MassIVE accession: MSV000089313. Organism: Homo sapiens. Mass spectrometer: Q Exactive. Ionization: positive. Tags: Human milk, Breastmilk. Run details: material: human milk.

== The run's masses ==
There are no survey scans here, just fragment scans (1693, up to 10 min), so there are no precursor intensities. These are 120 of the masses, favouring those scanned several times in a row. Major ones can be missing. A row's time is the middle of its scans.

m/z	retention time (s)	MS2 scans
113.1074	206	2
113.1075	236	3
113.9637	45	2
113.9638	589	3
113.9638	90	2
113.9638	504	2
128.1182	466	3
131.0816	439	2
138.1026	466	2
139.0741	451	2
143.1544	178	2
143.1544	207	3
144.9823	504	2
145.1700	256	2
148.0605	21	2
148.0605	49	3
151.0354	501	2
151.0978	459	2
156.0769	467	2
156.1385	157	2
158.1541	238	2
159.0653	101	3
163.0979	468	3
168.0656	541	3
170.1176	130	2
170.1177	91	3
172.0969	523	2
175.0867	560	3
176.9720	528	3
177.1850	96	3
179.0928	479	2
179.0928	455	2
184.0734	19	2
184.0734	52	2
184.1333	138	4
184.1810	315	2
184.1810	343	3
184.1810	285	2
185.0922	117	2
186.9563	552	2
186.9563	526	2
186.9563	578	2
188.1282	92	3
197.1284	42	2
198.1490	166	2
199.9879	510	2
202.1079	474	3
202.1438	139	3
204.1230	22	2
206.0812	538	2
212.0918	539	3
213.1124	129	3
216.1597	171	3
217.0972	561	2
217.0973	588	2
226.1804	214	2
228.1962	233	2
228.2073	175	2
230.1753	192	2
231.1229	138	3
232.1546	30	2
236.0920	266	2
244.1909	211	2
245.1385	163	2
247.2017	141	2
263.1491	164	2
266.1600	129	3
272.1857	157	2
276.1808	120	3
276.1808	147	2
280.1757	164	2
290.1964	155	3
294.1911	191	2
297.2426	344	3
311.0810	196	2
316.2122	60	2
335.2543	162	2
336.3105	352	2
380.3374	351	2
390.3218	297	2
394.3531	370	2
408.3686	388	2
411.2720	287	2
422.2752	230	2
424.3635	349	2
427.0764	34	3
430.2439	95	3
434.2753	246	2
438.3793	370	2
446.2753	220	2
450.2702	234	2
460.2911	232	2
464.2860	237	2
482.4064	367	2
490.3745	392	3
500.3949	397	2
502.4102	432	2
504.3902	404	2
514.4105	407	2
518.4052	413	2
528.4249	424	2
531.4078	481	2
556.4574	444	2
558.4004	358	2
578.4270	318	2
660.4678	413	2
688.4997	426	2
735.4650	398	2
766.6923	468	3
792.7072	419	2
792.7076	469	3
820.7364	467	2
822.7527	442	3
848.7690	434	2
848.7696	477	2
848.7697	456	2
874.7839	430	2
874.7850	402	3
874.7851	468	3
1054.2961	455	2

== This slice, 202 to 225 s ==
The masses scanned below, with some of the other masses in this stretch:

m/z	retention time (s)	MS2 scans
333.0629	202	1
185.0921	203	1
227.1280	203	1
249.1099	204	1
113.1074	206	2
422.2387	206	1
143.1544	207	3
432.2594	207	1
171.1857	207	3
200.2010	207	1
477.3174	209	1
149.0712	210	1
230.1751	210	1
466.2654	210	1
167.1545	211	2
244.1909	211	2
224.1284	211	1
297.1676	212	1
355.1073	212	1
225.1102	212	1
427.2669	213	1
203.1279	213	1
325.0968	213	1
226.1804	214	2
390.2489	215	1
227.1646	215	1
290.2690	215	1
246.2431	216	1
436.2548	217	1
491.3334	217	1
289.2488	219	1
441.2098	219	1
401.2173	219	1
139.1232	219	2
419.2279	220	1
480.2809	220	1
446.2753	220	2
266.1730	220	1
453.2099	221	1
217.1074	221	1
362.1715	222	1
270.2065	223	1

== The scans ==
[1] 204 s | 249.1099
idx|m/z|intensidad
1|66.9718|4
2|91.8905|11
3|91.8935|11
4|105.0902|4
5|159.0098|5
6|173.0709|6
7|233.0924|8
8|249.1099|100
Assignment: The ion is C12H18NaO4+. This ion alone may not settle the call.

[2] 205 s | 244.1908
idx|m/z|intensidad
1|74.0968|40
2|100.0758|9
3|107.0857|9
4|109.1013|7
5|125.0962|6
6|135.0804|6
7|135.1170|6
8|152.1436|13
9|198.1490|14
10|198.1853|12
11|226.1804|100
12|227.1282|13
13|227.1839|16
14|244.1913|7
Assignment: Mass differences fit H2O to 226.1804, CH2O2 to 198.1853, C2H6O to 198.1490. Fragments: 226.1804 C13H24NO2+, 74.0968 C4H12N+. Tentatively 9-(diethylamino)-9-oxononanoic acid, CCN(CC)C(=O)CCCCCCCC(=O)O (C13H25NO3, [M+H]+). Confidence 0.65.
Possible structures for C13H25NO3 [M+H]+ (probability):
- 9-(diethylamino)-9-oxononanoic acid, CCN(CC)C(=O)CCCCCCCC(=O)O: 0.65
- 9-(butylamino)-9-oxononanoic acid, CCCCNC(=O)CCCCCCCC(=O)O: 0.05
- not listed: 0.30

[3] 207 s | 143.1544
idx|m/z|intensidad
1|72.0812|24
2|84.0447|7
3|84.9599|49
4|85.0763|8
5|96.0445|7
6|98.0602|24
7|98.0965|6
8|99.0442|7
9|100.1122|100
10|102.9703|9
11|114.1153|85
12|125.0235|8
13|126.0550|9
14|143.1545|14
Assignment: Peaks explained: 100.1122 C6H14N+, 72.0812 C4H10N+. C8H19N2+; most likely C8H18N2 as [M+H]+. No structure assigned. Confidence 0.81.

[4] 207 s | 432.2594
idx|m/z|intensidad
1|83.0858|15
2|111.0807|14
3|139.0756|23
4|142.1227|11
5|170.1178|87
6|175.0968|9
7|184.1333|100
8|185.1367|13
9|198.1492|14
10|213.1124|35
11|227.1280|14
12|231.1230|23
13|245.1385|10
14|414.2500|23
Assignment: The ion is C21H38NO8+. Confidence 0.99.

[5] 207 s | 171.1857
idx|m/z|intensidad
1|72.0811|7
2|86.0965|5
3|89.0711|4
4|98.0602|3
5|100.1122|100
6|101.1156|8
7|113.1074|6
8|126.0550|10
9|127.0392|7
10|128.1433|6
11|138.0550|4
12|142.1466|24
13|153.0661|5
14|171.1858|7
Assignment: Fragment formulas: 128.1433 C8H18N+, 113.1074 C6H13N2+, 100.1122 C6H14N+, 86.0965 C5H12N+, 72.0811 C4H10N+. C10H23N2+; most likely C10H22N2 as [M+H]+. No structure assigned. Confidence 0.88.

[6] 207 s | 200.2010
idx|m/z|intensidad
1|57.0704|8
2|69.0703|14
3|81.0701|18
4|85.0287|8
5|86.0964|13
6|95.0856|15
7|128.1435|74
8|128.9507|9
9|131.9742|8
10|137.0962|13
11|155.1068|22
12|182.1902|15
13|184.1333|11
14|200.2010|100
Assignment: Assigned product ions: 182.1902 C12H24N+, 128.1435 C8H18N+, 95.0856 C7H11+, 81.0701 C6H9+. The ion is C12H26NO+. Confidence 0.99.

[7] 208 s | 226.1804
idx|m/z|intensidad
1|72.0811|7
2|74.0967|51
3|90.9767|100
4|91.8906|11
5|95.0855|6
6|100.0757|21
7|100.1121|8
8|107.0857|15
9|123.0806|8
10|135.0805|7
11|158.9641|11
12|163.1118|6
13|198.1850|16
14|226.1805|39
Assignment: Mass differences fit CO to 198.1850. The ion is C13H24NO2+. A better scan would help confirm this.

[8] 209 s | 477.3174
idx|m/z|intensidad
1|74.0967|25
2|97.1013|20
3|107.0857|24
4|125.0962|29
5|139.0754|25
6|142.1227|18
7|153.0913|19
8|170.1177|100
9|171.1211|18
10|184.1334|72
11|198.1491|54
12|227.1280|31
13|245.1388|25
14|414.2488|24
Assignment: Formula candidates: C23H45N2O8+, score 0.64. Assuming C23H45N2O8+: assigned product ions: 184.1334 C10H18NO2+, 170.1177 C9H16NO2+.

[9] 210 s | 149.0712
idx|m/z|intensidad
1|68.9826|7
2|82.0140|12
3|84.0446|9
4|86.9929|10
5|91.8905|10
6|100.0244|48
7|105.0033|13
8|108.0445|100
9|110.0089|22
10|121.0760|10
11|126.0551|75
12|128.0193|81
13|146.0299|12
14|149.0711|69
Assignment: The ion is C8H9N2O+. A better scan would help confirm this. Some main peaks are unassigned, so the spectrum may be mixed.

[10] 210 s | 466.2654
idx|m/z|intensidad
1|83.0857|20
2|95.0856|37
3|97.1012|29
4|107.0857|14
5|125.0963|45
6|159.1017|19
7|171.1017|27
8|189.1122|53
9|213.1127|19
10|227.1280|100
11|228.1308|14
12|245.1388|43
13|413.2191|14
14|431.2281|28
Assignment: Mass differences fit H2O + NH3 to 431.2281. Peaks explained: 245.1388 C12H21O5+, 227.1280 C12H19O4+, 189.1122 C9H17O4+, 125.0963 C8H13O+. Ion formula probably C21H40NO10+.

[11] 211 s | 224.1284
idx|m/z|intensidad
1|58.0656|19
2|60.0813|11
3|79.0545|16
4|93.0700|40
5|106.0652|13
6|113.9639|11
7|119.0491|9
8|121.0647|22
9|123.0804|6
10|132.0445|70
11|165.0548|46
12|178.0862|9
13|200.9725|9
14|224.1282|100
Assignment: Mass differences fit C2H6O to 178.0862, C3H9N to 165.0548. Assigned ions: 165.0548 C9H9O3+, 121.0647 C8H9O+, 106.0652 C7H8N+, 93.0700 C7H9+, 79.0545 C6H7+, 58.0656 C3H8N+. The ion is C12H18NO3+. Confidence 0.98.

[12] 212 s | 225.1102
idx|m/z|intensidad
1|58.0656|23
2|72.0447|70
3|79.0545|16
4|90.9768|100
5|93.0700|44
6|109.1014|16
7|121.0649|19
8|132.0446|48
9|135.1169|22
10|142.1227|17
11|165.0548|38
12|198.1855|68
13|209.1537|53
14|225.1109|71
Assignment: The ion is C10H18NaO4+. This ion alone may not settle the call. Some main peaks are unassigned, so the spectrum may be mixed.

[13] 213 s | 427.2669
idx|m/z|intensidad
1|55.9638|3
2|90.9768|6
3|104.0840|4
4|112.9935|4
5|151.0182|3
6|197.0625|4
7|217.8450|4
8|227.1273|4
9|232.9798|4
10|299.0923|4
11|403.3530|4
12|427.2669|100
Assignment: Ion formula probably C21H40NaO7+. This ion alone may not settle the call.

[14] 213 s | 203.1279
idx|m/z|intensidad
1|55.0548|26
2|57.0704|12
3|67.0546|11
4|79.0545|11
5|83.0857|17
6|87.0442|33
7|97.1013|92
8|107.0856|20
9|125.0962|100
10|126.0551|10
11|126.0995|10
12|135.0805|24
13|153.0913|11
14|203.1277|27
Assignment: Mass differences fit C6H10O4 to 57.0704. Fragments: 125.0962 C8H13O+, 97.1013 C7H13+, 87.0442 C4H7O2+, 55.0548 C4H7+. Tentatively COC(=O)CCCCCCCC(=O)O (C10H18O4, [M+H]+). Confidence 0.62.
Possible structures for C10H18O4 [M+H]+ (probability):
- COC(=O)CCCCCCCC(=O)O: 0.62
- Sebacic acid, O=C(O)CCCCCCCCC(=O)O: 0.09
- not listed: 0.29

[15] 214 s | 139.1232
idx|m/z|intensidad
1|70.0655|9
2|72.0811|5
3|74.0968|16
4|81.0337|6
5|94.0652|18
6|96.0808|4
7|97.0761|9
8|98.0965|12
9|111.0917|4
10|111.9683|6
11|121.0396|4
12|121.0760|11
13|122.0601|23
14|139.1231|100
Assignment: Mass differences fit C2H4 to 111.0917, C3H6 to 97.0761, C2H7N to 94.0652. Assigned product ions: 98.0965 C6H12N+, 97.0761 C5H9N2+, 94.0652 C6H8N+, 74.0968 C4H12N+, 72.0811 C4H10N+, 70.0655 C4H8N+. Ion formula probably C8H15N2+. Confidence 0.85.

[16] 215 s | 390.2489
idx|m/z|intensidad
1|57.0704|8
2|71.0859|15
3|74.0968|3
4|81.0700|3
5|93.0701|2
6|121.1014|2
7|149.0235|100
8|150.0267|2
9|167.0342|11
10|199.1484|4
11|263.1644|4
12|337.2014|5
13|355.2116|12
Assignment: Mass differences fit H2O + NH3 to 355.2116. Ion formula probably C19H36NO7+. This ion alone may not settle the call. Confidence 0.62.

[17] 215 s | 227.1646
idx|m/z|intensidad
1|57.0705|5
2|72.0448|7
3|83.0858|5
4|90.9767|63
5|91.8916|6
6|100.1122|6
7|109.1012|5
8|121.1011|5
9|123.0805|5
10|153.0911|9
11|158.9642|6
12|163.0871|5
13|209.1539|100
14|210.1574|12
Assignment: Assigned product ions: 209.1539 C13H21O2+, 153.0911 C9H13O2+, 123.0805 C8H11O+, 57.0705 C4H9+. C13H23O3+; most likely C13H22O3 as [M+H]+. No structure assigned. Confidence 0.91.

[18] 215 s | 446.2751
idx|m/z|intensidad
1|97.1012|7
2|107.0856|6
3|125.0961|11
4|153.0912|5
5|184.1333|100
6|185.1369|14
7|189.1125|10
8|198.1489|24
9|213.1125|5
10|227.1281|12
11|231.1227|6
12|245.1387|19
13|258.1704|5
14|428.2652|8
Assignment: Fragment formulas: 198.1489 C11H20NO2+, 184.1333 C10H18NO2+. The ion is C22H40NO8+. Confidence 0.99.

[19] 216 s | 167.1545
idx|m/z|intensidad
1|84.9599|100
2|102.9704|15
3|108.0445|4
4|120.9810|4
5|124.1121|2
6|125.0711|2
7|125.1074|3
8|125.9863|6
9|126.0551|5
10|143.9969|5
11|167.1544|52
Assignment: Ion formula probably C10H19N2+. This ion alone may not settle the call. Some main peaks are unassigned, so the spectrum may be mixed.

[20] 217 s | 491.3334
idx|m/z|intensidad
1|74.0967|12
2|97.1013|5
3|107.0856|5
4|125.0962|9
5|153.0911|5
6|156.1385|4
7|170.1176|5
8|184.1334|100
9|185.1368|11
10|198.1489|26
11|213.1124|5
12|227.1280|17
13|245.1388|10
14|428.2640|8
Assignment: Fragments: 227.1280 C12H19O4+, 198.1489 C11H20NO2+, 184.1334 C10H18NO2+, 74.0967 C4H12N+. C24H47N2O8+; most likely C24H43NO8 as [M+NH4]+. No structure assigned. Confidence 0.78.

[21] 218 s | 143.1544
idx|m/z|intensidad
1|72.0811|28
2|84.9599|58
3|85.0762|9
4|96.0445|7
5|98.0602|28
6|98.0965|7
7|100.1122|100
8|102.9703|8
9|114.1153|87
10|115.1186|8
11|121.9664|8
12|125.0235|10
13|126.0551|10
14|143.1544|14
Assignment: Assigned ions: 100.1122 C6H14N+, 72.0811 C4H10N+. C8H19N2+; most likely C8H18N2 as [M+H]+. No structure assigned. Confidence 0.73.

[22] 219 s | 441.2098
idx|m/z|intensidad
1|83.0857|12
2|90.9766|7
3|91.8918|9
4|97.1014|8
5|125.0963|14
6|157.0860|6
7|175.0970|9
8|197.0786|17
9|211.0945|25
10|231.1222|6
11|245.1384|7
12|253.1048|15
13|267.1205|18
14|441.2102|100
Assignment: Fragments: 267.1205 C12H20NaO5+, 253.1048 C11H18NaO5+, 211.0945 C9H16NaO4+, 197.0786 C8H14NaO4+. Ion formula probably C20H34NaO9+.

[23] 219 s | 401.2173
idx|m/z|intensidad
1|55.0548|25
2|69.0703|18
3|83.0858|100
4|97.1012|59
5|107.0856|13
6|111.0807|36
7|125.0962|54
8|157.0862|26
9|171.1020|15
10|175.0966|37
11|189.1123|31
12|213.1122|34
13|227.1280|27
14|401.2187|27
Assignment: Assigned product ions: 125.0962 C8H13O+, 97.1012 C7H13+, 83.0858 C6H11+. Ion formula probably C20H33O8+. Confidence 0.70.

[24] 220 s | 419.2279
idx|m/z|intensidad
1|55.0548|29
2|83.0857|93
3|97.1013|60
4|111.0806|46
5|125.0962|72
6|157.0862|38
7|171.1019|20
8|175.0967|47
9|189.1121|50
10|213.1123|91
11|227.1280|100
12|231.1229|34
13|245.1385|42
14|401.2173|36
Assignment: Mass differences fit H2O to 401.2173. Ion formula probably C20H35O9+.

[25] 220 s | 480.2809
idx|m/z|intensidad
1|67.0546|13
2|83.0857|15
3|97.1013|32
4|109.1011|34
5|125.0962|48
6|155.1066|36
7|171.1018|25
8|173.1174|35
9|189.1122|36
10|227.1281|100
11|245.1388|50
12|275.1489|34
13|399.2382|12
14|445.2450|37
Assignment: Mass differences fit H2O + NH3 to 445.2450. Peaks explained: 445.2450 C22H37O9+, 245.1388 C12H21O5+, 227.1281 C12H19O4+, 125.0962 C8H13O+. Ion formula probably C22H42NO10+.

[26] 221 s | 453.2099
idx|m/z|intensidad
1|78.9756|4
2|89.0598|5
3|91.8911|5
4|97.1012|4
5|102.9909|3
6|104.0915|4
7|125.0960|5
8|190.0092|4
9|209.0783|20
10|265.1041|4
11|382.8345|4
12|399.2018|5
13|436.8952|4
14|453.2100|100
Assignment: C21H34NaO9+; most likely C21H34O9 as [M+Na]+. No structure assigned. A better scan would help confirm this. Confidence 0.83.

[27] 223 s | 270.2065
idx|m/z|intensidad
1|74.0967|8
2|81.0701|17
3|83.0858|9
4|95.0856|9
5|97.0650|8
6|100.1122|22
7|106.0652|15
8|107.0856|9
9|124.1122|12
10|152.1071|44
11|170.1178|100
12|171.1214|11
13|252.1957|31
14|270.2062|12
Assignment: Peaks explained: 252.1957 C15H26NO2+, 170.1178 C9H16NO2+, 152.1071 C9H14NO+, 106.0652 C7H8N+, 100.1122 C6H14N+, 81.0701 C6H9+. The ion is C15H28NO3+. Confidence 1.00.

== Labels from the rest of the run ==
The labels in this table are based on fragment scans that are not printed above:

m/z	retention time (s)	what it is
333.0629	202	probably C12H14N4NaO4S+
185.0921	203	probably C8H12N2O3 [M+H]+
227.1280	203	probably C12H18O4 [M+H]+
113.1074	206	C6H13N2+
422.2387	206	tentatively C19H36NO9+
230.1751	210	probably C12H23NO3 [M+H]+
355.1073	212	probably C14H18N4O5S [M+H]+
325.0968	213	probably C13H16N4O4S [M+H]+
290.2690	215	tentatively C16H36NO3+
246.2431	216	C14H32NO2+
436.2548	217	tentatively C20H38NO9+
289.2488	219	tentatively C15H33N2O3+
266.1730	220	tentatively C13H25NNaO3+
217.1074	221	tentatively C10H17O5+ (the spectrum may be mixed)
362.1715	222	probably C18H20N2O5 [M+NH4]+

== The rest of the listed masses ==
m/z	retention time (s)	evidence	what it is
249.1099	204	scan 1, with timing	probably [M+Na]+ of the molecule that gives 227.1280 (C12H18O4)
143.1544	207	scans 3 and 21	probably C8H18N2 [M+H]+
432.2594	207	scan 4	C21H38NO8+
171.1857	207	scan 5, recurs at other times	probably C10H22N2 [M+H]+ (perhaps background, or a peak's tail)
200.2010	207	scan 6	C12H26NO+
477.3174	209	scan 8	unknown
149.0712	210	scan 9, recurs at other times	probably C8H9N2O+ (the spectrum may be mixed) (perhaps background, or a peak's tail)
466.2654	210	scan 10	tentatively C21H40NO10+
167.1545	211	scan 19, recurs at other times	tentatively C10H19N2+ (the spectrum may be mixed) (perhaps background, or a peak's tail)
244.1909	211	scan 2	tentatively 9-(diethylamino)-9-oxononanoic acid, C13H25NO3 [M+H]+
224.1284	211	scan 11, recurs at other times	C12H18NO3+ (perhaps background, or a peak's tail)
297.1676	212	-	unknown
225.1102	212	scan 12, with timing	probably [M+Na]+ of the molecule that gives 203.1279 (tentatively COC(=O)CCCCCCCC(=O)O)
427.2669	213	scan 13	tentatively C21H40NaO7+
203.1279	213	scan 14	tentatively COC(=O)CCCCCCCC(=O)O, C10H18O4 [M+H]+
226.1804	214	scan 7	probably C13H24NO2+
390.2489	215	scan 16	tentatively C19H36NO7+
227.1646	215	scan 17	probably C13H22O3 [M+H]+
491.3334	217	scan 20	probably C24H43NO8 [M+NH4]+
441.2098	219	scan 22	tentatively C20H34NaO9+
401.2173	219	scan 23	tentatively C20H33O8+
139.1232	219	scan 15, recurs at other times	tentatively C8H15N2+ (perhaps background, or a peak's tail)
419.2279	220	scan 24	tentatively C20H35O9+
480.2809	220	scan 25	tentatively C22H42NO10+
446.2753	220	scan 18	C22H40NO8+
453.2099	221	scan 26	probably C21H34O9 [M+Na]+
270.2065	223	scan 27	C15H28NO3+

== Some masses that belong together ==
- At 203 s, 2 masses probably come from one molecule, C12H18O4: 227.1280 [M+H]+ and 249.1099 [M+Na]+.
- At 213 s, 2 masses probably come from one molecule, tentatively COC(=O)CCCCCCCC(=O)O (C10H18O4): 203.1279 [M+H]+ and 225.1102 [M+Na]+.